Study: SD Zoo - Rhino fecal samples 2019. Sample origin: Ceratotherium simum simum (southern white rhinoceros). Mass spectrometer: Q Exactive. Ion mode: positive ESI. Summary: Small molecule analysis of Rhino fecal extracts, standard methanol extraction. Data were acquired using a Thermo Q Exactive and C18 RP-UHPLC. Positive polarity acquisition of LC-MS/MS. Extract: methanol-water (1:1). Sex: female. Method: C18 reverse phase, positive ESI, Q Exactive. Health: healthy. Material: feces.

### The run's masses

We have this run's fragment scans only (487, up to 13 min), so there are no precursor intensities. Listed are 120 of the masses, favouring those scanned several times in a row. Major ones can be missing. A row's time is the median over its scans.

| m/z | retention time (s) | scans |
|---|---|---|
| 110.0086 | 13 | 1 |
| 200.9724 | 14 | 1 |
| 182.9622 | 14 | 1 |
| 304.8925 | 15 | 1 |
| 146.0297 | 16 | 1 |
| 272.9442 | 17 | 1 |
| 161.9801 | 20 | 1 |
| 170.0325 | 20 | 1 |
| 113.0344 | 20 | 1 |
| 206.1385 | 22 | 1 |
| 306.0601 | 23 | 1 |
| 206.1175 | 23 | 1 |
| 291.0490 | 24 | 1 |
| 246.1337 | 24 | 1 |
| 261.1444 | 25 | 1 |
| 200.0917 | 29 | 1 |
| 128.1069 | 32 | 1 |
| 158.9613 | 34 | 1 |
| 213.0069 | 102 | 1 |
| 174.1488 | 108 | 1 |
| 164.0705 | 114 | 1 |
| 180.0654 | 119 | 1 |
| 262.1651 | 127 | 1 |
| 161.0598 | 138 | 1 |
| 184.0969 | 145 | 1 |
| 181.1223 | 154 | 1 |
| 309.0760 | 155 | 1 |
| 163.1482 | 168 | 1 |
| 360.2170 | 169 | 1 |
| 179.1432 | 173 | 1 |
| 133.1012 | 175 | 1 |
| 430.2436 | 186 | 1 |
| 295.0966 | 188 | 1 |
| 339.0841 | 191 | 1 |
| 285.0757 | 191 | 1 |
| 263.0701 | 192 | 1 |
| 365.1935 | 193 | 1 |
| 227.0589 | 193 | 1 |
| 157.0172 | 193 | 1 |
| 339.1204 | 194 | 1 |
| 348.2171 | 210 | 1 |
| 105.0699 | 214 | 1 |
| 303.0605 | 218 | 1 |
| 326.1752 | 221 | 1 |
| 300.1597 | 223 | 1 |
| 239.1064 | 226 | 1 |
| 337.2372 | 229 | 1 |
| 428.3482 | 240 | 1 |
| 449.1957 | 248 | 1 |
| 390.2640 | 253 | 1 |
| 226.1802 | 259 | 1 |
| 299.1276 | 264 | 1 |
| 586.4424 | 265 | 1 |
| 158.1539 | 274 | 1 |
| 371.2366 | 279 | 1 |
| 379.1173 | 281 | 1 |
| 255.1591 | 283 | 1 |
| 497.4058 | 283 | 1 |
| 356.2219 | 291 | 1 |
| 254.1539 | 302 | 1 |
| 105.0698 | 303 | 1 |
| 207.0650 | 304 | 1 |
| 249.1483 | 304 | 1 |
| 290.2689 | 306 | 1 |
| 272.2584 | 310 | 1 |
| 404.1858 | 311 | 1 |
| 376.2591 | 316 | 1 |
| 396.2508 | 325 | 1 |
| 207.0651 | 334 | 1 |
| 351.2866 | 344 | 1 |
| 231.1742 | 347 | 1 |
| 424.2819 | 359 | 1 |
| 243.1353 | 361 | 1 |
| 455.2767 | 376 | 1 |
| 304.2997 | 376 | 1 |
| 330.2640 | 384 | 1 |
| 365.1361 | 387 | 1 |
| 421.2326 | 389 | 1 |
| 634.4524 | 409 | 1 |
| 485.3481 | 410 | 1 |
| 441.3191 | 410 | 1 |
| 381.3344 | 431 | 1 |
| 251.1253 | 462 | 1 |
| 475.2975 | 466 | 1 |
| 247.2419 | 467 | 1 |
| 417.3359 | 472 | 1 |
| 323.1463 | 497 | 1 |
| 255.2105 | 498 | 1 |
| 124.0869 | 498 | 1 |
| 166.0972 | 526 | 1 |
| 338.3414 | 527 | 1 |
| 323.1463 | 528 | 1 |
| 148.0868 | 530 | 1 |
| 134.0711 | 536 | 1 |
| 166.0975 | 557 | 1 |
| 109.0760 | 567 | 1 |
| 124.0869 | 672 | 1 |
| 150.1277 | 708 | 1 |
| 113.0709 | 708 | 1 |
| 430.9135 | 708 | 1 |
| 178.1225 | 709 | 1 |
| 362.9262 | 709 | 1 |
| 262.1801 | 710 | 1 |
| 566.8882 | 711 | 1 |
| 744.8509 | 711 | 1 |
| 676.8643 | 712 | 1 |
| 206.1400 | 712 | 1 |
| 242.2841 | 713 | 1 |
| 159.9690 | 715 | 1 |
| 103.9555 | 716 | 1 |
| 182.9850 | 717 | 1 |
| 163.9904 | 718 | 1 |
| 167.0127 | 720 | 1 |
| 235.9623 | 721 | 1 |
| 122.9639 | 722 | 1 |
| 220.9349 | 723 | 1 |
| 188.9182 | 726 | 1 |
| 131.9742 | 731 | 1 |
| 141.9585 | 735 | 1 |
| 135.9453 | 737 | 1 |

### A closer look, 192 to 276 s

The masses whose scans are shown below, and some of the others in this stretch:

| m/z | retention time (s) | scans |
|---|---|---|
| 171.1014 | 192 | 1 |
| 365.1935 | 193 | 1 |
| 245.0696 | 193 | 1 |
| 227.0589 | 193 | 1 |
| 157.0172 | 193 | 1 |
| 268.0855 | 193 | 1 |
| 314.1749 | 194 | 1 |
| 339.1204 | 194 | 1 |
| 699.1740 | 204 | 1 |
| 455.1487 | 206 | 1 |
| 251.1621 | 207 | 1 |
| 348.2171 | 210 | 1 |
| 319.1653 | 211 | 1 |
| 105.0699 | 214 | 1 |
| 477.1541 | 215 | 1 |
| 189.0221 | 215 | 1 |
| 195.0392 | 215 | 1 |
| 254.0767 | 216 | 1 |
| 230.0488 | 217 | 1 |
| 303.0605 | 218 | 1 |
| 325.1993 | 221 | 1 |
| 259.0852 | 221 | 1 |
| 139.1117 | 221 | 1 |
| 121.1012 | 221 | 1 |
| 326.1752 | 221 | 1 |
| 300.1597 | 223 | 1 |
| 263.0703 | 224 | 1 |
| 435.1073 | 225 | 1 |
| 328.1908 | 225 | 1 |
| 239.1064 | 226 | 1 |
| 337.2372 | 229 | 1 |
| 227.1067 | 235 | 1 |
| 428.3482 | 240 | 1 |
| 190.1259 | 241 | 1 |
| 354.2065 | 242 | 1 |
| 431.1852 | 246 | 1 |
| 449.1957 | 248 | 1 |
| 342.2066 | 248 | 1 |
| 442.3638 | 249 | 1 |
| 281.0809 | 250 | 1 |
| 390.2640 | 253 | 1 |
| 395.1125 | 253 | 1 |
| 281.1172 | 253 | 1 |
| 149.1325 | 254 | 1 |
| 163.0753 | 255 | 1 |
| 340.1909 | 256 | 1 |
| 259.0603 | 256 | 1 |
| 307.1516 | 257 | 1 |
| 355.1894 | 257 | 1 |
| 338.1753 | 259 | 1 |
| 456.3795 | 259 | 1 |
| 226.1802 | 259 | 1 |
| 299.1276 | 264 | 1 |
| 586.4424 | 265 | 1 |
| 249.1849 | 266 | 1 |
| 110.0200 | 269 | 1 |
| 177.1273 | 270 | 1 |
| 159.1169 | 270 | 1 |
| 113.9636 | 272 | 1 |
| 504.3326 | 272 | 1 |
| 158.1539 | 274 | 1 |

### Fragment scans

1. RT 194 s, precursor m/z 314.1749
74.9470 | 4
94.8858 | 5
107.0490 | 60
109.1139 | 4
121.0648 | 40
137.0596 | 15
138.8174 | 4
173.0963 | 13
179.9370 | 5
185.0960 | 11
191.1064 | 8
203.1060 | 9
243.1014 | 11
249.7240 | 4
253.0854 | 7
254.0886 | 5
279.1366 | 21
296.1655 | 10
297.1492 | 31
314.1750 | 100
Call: The ion is C19H24NO3+.
Peaks:
314.1750 = C19H24NO3+ precursor
297.1492 = C19H21O3+ (NH3 lost)
296.1655 = C19H22NO2+ (H2O lost)
243.1014 = C15H15O3+ (C4H9N lost)
203.1060 = C13H15O2+
191.1064 = C12H15O2+
185.0960 = C13H13O+
173.0963 = C12H13O+
137.0596 = C8H9O2+
121.0648 = C8H9O+
107.0490 = C7H7O+

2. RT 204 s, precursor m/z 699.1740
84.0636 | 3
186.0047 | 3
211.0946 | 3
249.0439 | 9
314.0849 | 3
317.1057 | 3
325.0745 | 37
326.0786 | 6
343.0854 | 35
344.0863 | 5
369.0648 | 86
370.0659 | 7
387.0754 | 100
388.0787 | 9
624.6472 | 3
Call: Ion C23H35ClF3N4O15+; neutral C23H34ClF3N4O15, RDBE 7; structure open.

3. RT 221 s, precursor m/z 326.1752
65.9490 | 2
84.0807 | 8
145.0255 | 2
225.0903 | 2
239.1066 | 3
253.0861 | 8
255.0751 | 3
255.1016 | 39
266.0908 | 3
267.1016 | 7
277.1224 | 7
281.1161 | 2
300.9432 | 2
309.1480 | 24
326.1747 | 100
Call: The ion is C20H24NO3+.
Peaks:
326.1747 = C20H24NO3+ precursor
309.1480 = C20H21O3+ (NH3 lost)
277.1224 = C19H17O2+
267.1016 = C17H15O3+ (C3H9N lost)
255.1016 = C16H15O3+ (C4H9N lost)
253.0861 = C16H13O3+ (C4H11N lost)
239.1066 = C16H15O2+ (C4H9NO lost)
225.0903 = C15H13O2+
84.0807 = C5H10N+

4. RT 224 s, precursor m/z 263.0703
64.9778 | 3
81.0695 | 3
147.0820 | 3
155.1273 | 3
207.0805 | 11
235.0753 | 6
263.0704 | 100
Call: The ion is C17H11O3+.
Peaks:
263.0704 = C17H11O3+ precursor
235.0753 = C16H11O2+ (CO lost)
207.0805 = C15H11O+ (C2O2 lost)

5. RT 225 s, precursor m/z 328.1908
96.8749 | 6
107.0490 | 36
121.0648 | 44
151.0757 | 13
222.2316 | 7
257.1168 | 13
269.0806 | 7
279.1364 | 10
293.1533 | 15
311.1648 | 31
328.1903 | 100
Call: The ion is C20H26NO3+.
Peaks:
328.1903 = C20H26NO3+ precursor
311.1648 = C20H23O3+ (NH3 lost)
293.1533 = C20H21O2+ (H2O + NH3 lost)
257.1168 = C16H17O3+ (C4H9N lost)
151.0757 = C9H11O2+
121.0648 = C8H9O+
107.0490 = C7H7O+

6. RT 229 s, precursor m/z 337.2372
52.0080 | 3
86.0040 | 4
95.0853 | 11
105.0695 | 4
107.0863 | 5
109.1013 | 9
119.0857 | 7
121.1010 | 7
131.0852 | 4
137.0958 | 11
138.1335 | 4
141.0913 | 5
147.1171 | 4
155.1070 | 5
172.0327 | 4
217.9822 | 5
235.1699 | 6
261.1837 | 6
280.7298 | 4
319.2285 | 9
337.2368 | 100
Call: The ion is C20H33O4+.
Peaks:
337.2368 = C20H33O4+ precursor
235.1699 = C15H23O2+
155.1070 = C9H15O2+
147.1171 = C11H15+
141.0913 = C8H13O2+
137.0958 = C9H13O+
131.0852 = C10H11+
121.1010 = C9H13+
119.0857 = C9H11+
109.1013 = C8H13+
107.0863 = C8H11+
105.0695 = C8H9+
95.0853 = C7H11+

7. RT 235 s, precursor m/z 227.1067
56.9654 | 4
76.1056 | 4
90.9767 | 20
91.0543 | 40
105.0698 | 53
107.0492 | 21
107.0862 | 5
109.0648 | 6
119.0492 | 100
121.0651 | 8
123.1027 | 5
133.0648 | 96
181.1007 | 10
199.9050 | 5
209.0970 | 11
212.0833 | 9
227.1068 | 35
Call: The ion is C15H15O2+. Class: Stilbenes.
Peaks:
227.1068 = C15H15O2+ precursor
209.0970 = C15H13O+ (H2O lost)
181.1007 = C14H13+ (CH2O2 lost)
133.0648 = C9H9O+ (C6H6O lost)
121.0651 = C8H9O+
119.0492 = C8H7O+
109.0648 = C7H9O+
107.0862 = C8H11+
107.0492 = C7H7O+
105.0698 = C8H9+
91.0543 = C7H7+

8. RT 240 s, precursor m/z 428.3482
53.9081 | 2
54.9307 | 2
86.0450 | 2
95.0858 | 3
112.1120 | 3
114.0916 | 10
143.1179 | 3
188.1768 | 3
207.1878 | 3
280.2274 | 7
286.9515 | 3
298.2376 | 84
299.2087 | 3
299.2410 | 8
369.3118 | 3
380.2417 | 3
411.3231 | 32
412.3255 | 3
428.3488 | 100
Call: C23H46N3O4+; most likely C23H45N3O4 as [M+H]+. No structure assigned. Class: Fatty Acyls.
Chance of each structure for C23H45N3O4 [M+H]+:
20% CC(=O)NCCCCNCCCNC(=O)CCCCCCCCCCCCC(=O)O (in silico)
4% CC(=O)NCCCNCCCCNC(=O)CCCCCCCCCCCCC(=O)O (in silico)
76% none of these
Peaks:
428.3488 = C23H46N3O4+ precursor
411.3231 = C23H43N2O4+ (NH3 lost)
298.2376 = C17H32NO3+
280.2274 = C17H30NO2+
114.0916 = C6H12NO+

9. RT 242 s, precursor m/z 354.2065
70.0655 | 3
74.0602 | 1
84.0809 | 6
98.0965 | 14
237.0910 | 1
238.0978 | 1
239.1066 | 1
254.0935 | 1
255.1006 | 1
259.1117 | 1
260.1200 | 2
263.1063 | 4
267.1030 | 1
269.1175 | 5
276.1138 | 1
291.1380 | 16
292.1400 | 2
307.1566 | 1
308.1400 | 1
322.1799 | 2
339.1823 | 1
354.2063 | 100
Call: The ion is C22H28NO3+.
Peaks:
354.2063 = C22H28NO3+ precursor
322.1799 = C21H24NO2+ (CH4O lost)
291.1380 = C20H19O2+
269.1175 = C17H17O3+ (C5H11N lost)
260.1200 = C19H16O+•
259.1117 = C19H15O+
239.1066 = C16H15O2+
237.0910 = C16H13O2+
98.0965 = C6H12N+
84.0809 = C5H10N+
74.0602 = C3H8NO+
70.0655 = C4H8N+

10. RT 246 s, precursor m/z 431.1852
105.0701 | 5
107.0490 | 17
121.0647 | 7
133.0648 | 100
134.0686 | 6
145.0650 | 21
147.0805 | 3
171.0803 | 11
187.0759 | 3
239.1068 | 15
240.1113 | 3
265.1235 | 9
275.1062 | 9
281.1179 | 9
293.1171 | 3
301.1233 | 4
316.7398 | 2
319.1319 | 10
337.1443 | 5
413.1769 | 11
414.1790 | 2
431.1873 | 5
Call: The ion is C27H27O5+.
Peaks:
431.1873 = C27H27O5+ precursor
337.1443 = C21H21O4+ (C6H6O lost)
301.1233 = C21H17O2+
281.1179 = C18H17O3+
275.1062 = C19H15O2+
239.1068 = C16H15O2+
171.0803 = C12H11O+
145.0650 = C10H9O+
133.0648 = C9H9O+
121.0647 = C8H9O+
107.0490 = C7H7O+
105.0701 = C8H9+

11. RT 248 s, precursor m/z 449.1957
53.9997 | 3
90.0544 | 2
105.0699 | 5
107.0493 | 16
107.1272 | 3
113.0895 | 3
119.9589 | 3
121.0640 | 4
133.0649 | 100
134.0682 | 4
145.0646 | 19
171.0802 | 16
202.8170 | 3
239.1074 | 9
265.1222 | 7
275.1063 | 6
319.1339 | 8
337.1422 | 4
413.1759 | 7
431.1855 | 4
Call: The ion is C27H29O6+.
Peaks:
413.1759 = C27H25O4+ (2 H2O lost)
319.1339 = C21H19O3+
275.1063 = C19H15O2+
265.1222 = C18H17O2+
239.1074 = C16H15O2+
171.0802 = C12H11O+
145.0646 = C10H9O+
133.0649 = C9H9O+
121.0640 = C8H9O+
107.0493 = C7H7O+
105.0699 = C8H9+

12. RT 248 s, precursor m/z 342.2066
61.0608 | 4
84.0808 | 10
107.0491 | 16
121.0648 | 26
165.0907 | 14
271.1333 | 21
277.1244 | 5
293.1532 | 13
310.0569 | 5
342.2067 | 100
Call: The ion is C21H28NO3+.
Peaks:
342.2067 = C21H28NO3+ precursor
293.1532 = C20H21O2+
271.1333 = C17H19O3+ (C4H9N lost)
165.0907 = C10H13O2+
121.0648 = C8H9O+
107.0491 = C7H7O+
84.0808 = C5H10N+

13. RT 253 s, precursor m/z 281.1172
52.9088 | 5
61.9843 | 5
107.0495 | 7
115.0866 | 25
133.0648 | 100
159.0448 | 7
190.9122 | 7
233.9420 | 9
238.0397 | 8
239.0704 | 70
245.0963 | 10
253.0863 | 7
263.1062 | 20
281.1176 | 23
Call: The ion is C18H17O3+. Class: Furanoid lignans.
Peaks:
281.1176 = C18H17O3+ precursor
263.1062 = C18H15O2+ (H2O lost)
253.0863 = C16H13O3+ (C2H4 lost)
245.0963 = C18H13O+ (2 H2O lost)
239.0704 = C15H11O3+ (C3H6 lost)
159.0448 = C10H7O2+
133.0648 = C9H9O+
107.0495 = C7H7O+

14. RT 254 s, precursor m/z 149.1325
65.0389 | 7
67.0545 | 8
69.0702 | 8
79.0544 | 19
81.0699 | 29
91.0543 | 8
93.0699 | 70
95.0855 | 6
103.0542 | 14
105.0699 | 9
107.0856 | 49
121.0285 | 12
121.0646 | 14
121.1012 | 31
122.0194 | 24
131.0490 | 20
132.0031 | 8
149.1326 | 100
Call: The ion is C11H17+.
Peaks:
149.1326 = C11H17+ precursor
121.1012 = C9H13+ (C2H4 lost)
107.0856 = C8H11+ (C3H6 lost)
105.0699 = C8H9+ (C3H8 lost)
95.0855 = C7H11+ (C4H6 lost)
93.0699 = C7H9+ (C4H8 lost)
91.0543 = C7H7+ (C4H10 lost)
81.0699 = C6H9+ (C5H8 lost)
79.0544 = C6H7+ (C5H10 lost)
69.0702 = C5H9+ (C6H8 lost)
67.0545 = C5H7+ (C6H10 lost)
65.0389 = C5H5+ (C6H12 lost)

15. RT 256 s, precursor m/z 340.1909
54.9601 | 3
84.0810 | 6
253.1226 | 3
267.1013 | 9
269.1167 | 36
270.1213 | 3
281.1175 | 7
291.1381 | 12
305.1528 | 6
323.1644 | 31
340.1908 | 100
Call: The ion is C21H26NO3+.
Peaks:
340.1908 = C21H26NO3+ precursor
323.1644 = C21H23O3+ (NH3 lost)
305.1528 = C21H21O2+ (H2O + NH3 lost)
291.1381 = C20H19O2+
281.1175 = C18H17O3+ (C3H9N lost)
269.1167 = C17H17O3+ (C4H9N lost)
267.1013 = C17H15O3+ (C4H11N lost)
253.1226 = C17H17O2+ (C4H9NO lost)
84.0810 = C5H10N+

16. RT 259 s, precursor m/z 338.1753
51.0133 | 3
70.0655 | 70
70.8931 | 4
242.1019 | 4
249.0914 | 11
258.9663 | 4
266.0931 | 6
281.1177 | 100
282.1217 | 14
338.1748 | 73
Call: Best ion formula, uncertain: C21H24NO3+.
Peaks:
338.1748 = C21H24NO3+ precursor
281.1177 = C18H17O3+ (C3H7N lost)
249.0914 = C17H13O2+ (C4H11NO lost)
70.0655 = C4H8N+

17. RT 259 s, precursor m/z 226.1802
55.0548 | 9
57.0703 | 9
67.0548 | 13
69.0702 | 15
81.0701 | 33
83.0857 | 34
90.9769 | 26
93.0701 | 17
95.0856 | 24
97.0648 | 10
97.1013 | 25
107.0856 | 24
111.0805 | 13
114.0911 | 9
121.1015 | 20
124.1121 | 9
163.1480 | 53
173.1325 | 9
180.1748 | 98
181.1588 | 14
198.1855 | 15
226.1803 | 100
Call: The ion is C13H24NO2+.
Chance of each structure:
9% 13-amino-13-oxotridecanoic acid, NC(=O)CCCCCCCCCCCC(=O)O as [M+H-H2O]+ (in silico)
3% azacyclotetradecane-2,14-dione, O=C1CCCCCCCCCCCC(=O)N1 as [M+H]+
3% 12-(methylamino)-12-oxododecanoic acid, CNC(=O)CCCCCCCCCCC(=O)O as [M+H-H2O]+
85% none of these
Peaks:
226.1803 = C13H24NO2+ precursor
198.1855 = C12H24NO+ (CO lost)
181.1588 = C12H21O+ (CH3NO lost)
180.1748 = C12H22N+ (CH2O2 lost)
173.1325 = C13H17+ (2 H2O + NH3 lost)
163.1480 = C12H19+ (CH5NO2 lost)
124.1121 = C8H14N+
121.1015 = C9H13+
114.0911 = C6H12NO+
111.0805 = C7H11O+
107.0856 = C8H11+
97.1013 = C7H13+
97.0648 = C6H9O+
95.0856 = C7H11+
93.0701 = C7H9+
83.0857 = C6H11+
81.0701 = C6H9+
69.0702 = C5H9+
67.0548 = C5H7+
57.0703 = C4H9+
55.0548 = C4H7+

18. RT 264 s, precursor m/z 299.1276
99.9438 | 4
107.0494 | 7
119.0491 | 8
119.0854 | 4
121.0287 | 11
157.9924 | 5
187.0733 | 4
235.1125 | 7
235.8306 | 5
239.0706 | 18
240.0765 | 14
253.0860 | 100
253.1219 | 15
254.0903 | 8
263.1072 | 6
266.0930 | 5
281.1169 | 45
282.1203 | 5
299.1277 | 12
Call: C18H19O4+; most likely C18H18O4 as [M+H]+. No structure assigned. Class: 2-arylbenzofuran flavonoids.
Chance of each structure for C18H18O4 [M+H]+:
11% 4-[5-(3-hydroxypropyl)-7-methoxy-1-benzofuran-2-yl]phenol, COc1cc(CCCO)cc2cc(-c3ccc(O)cc3)oc12
7% Cc1c(-c2ccc(O)cc2)oc2c(O)cc(CC(C)O)cc12 (in silico)
82% none of these
Peaks:
299.1277 = C18H19O4+ precursor
281.1169 = C18H17O3+ (H2O lost)
263.1072 = C18H15O2+ (2 H2O lost)
253.1219 = C17H17O2+ (CH2O2 lost)
253.0860 = C16H13O3+ (C2H6O lost)
239.0706 = C15H11O3+ (C3H8O lost)
235.1125 = C17H15O+ (CH2O2 + H2O lost)
121.0287 = C7H5O2+
119.0854 = C9H11+
119.0491 = C8H7O+
107.0494 = C7H7O+

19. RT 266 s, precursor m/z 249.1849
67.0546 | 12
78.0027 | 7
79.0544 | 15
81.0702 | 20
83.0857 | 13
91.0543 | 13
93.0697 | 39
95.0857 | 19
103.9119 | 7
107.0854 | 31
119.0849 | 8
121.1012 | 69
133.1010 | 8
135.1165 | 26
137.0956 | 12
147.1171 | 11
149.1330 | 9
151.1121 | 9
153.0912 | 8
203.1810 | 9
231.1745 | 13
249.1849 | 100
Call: The ion is C16H25O2+.
Peaks:
249.1849 = C16H25O2+ precursor
231.1745 = C16H23O+ (H2O lost)
153.0912 = C9H13O2+ (C7H12 lost)
151.1121 = C10H15O+ (C6H10O lost)
149.1330 = C11H17+
147.1171 = C11H15+
137.0956 = C9H13O+
135.1165 = C10H15+
133.1010 = C10H13+
121.1012 = C9H13+
119.0849 = C9H11+
107.0854 = C8H11+
95.0857 = C7H11+
93.0697 = C7H9+
91.0543 = C7H7+
83.0857 = C6H11+
81.0702 = C6H9+
79.0544 = C6H7+
67.0546 = C5H7+

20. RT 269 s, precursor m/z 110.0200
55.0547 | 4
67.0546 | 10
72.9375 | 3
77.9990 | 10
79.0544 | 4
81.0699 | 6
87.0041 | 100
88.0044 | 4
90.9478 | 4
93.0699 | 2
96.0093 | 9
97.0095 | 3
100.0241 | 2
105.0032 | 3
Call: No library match. Formula: undetermined.

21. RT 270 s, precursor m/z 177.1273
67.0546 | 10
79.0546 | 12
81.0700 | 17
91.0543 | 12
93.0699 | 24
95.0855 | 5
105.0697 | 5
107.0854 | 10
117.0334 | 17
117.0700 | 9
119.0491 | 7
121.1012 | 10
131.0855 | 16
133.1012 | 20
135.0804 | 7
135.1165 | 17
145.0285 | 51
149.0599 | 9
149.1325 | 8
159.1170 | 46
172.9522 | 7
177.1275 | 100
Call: The ion is C12H17O+.
Peaks:
177.1275 = C12H17O+ precursor
159.1170 = C12H15+ (H2O lost)
149.1325 = C11H17+ (CO lost)
135.1165 = C10H15+ (C2H2O lost)
135.0804 = C9H11O+ (C3H6 lost)
133.1012 = C10H13+ (C2H4O lost)
131.0855 = C10H11+ (C2H6O lost)
121.1012 = C9H13+ (C3H4O lost)
119.0491 = C8H7O+ (C4H10 lost)
117.0700 = C9H9+ (C3H8O lost)
107.0854 = C8H11+ (C4H6O lost)
105.0697 = C8H9+ (C4H8O lost)
95.0855 = C7H11+ (C5H6O lost)
93.0699 = C7H9+ (C5H8O lost)
91.0543 = C7H7+ (C5H10O lost)
81.0700 = C6H9+ (C6H8O lost)
79.0546 = C6H7+ (C6H10O lost)
67.0546 = C5H7+

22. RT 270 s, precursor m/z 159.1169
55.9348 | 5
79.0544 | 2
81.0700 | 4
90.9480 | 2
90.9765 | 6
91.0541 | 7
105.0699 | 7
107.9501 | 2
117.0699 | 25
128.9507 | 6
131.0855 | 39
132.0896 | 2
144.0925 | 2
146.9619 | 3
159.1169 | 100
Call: The ion is C12H15+.
Peaks:
159.1169 = C12H15+ precursor
131.0855 = C10H11+ (C2H4 lost)
117.0699 = C9H9+ (C3H6 lost)
105.0699 = C8H9+ (C4H6 lost)
91.0541 = C7H7+ (C5H8 lost)
81.0700 = C6H9+ (C6H6 lost)
79.0544 = C6H7+ (C6H8 lost)

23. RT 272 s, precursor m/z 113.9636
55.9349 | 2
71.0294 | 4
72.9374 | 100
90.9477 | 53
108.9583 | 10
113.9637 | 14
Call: Probably not a sample metabolite as such: iron adduct ion, FeC2H4NO+.

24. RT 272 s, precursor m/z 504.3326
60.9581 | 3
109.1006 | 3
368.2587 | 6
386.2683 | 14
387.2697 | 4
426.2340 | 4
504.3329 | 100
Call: Best ion formula, uncertain: C29H46NO6+. This scan alone may not settle the call.
Peaks:
504.3329 = C29H46NO6+ precursor
386.2683 = C24H36NO3+
368.2587 = C24H34NO2+
109.1006 = C8H13+

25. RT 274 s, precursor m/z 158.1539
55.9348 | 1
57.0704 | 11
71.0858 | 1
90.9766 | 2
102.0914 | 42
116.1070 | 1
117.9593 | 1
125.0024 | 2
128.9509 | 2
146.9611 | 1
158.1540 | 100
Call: C9H20NO+; most likely C9H19NO as [M+H]+. No structure assigned.
Peaks:
158.1540 = C9H20NO+ precursor
102.0914 = C5H12NO+ (C4H8 lost)
57.0704 = C4H9+

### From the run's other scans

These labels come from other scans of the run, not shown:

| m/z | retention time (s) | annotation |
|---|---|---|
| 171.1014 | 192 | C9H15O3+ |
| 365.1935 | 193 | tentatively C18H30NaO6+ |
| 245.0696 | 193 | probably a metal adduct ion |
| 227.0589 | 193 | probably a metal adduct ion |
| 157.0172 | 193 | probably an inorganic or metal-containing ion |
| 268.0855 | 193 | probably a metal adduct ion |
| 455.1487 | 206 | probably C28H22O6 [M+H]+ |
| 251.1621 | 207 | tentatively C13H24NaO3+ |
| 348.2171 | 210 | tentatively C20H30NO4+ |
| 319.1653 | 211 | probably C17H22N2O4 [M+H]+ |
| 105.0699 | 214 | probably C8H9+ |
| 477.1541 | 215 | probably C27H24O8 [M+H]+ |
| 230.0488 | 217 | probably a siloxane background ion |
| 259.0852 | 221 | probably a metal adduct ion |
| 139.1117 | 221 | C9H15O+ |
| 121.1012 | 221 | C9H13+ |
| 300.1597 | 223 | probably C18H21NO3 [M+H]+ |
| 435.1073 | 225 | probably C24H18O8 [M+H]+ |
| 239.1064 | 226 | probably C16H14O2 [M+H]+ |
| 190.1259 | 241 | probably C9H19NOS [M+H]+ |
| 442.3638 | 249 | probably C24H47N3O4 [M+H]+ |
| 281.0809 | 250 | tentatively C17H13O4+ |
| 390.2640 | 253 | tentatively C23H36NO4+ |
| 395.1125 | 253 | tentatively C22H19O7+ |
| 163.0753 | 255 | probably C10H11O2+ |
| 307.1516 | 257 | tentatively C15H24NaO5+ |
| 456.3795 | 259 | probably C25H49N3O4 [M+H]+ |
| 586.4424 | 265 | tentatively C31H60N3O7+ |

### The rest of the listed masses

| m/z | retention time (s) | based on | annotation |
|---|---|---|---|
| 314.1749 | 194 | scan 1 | C19H24NO3+ |
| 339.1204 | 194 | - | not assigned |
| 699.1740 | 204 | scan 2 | C23H35ClF3N4O15+ |
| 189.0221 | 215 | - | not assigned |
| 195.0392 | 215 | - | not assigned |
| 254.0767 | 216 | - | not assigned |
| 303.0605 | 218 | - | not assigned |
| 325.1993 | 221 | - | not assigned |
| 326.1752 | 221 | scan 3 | C20H24NO3+ |
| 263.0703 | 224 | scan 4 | C17H11O3+ |
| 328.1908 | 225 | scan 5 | C20H26NO3+ |
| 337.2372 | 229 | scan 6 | C20H33O4+ |
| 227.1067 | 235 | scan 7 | C15H15O2+ |
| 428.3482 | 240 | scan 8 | probably C23H45N3O4 [M+H]+ |
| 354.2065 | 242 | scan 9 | C22H28NO3+ |
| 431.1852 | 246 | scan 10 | C27H27O5+ |
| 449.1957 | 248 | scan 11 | C27H29O6+ |
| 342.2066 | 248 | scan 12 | C21H28NO3+ |
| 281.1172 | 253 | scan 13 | C18H17O3+ |
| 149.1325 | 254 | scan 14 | C11H17+ |
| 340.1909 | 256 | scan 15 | C21H26NO3+ |
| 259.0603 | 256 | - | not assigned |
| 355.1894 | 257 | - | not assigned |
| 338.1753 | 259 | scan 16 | tentatively C21H24NO3+ |
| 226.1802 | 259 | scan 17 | C13H24NO2+ |
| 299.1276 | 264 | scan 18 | probably C18H18O4 [M+H]+ |
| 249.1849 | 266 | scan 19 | C16H25O2+ |
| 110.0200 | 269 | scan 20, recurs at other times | not assigned (perhaps background, or a peak's tail) |
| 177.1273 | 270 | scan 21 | C12H17O+ |
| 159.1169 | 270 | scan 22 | C12H15+ |
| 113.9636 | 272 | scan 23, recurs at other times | probably an iron adduct ion (perhaps background, or a peak's tail) |
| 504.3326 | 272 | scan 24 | tentatively C29H46NO6+ |
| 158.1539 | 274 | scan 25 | probably C9H19NO [M+H]+ |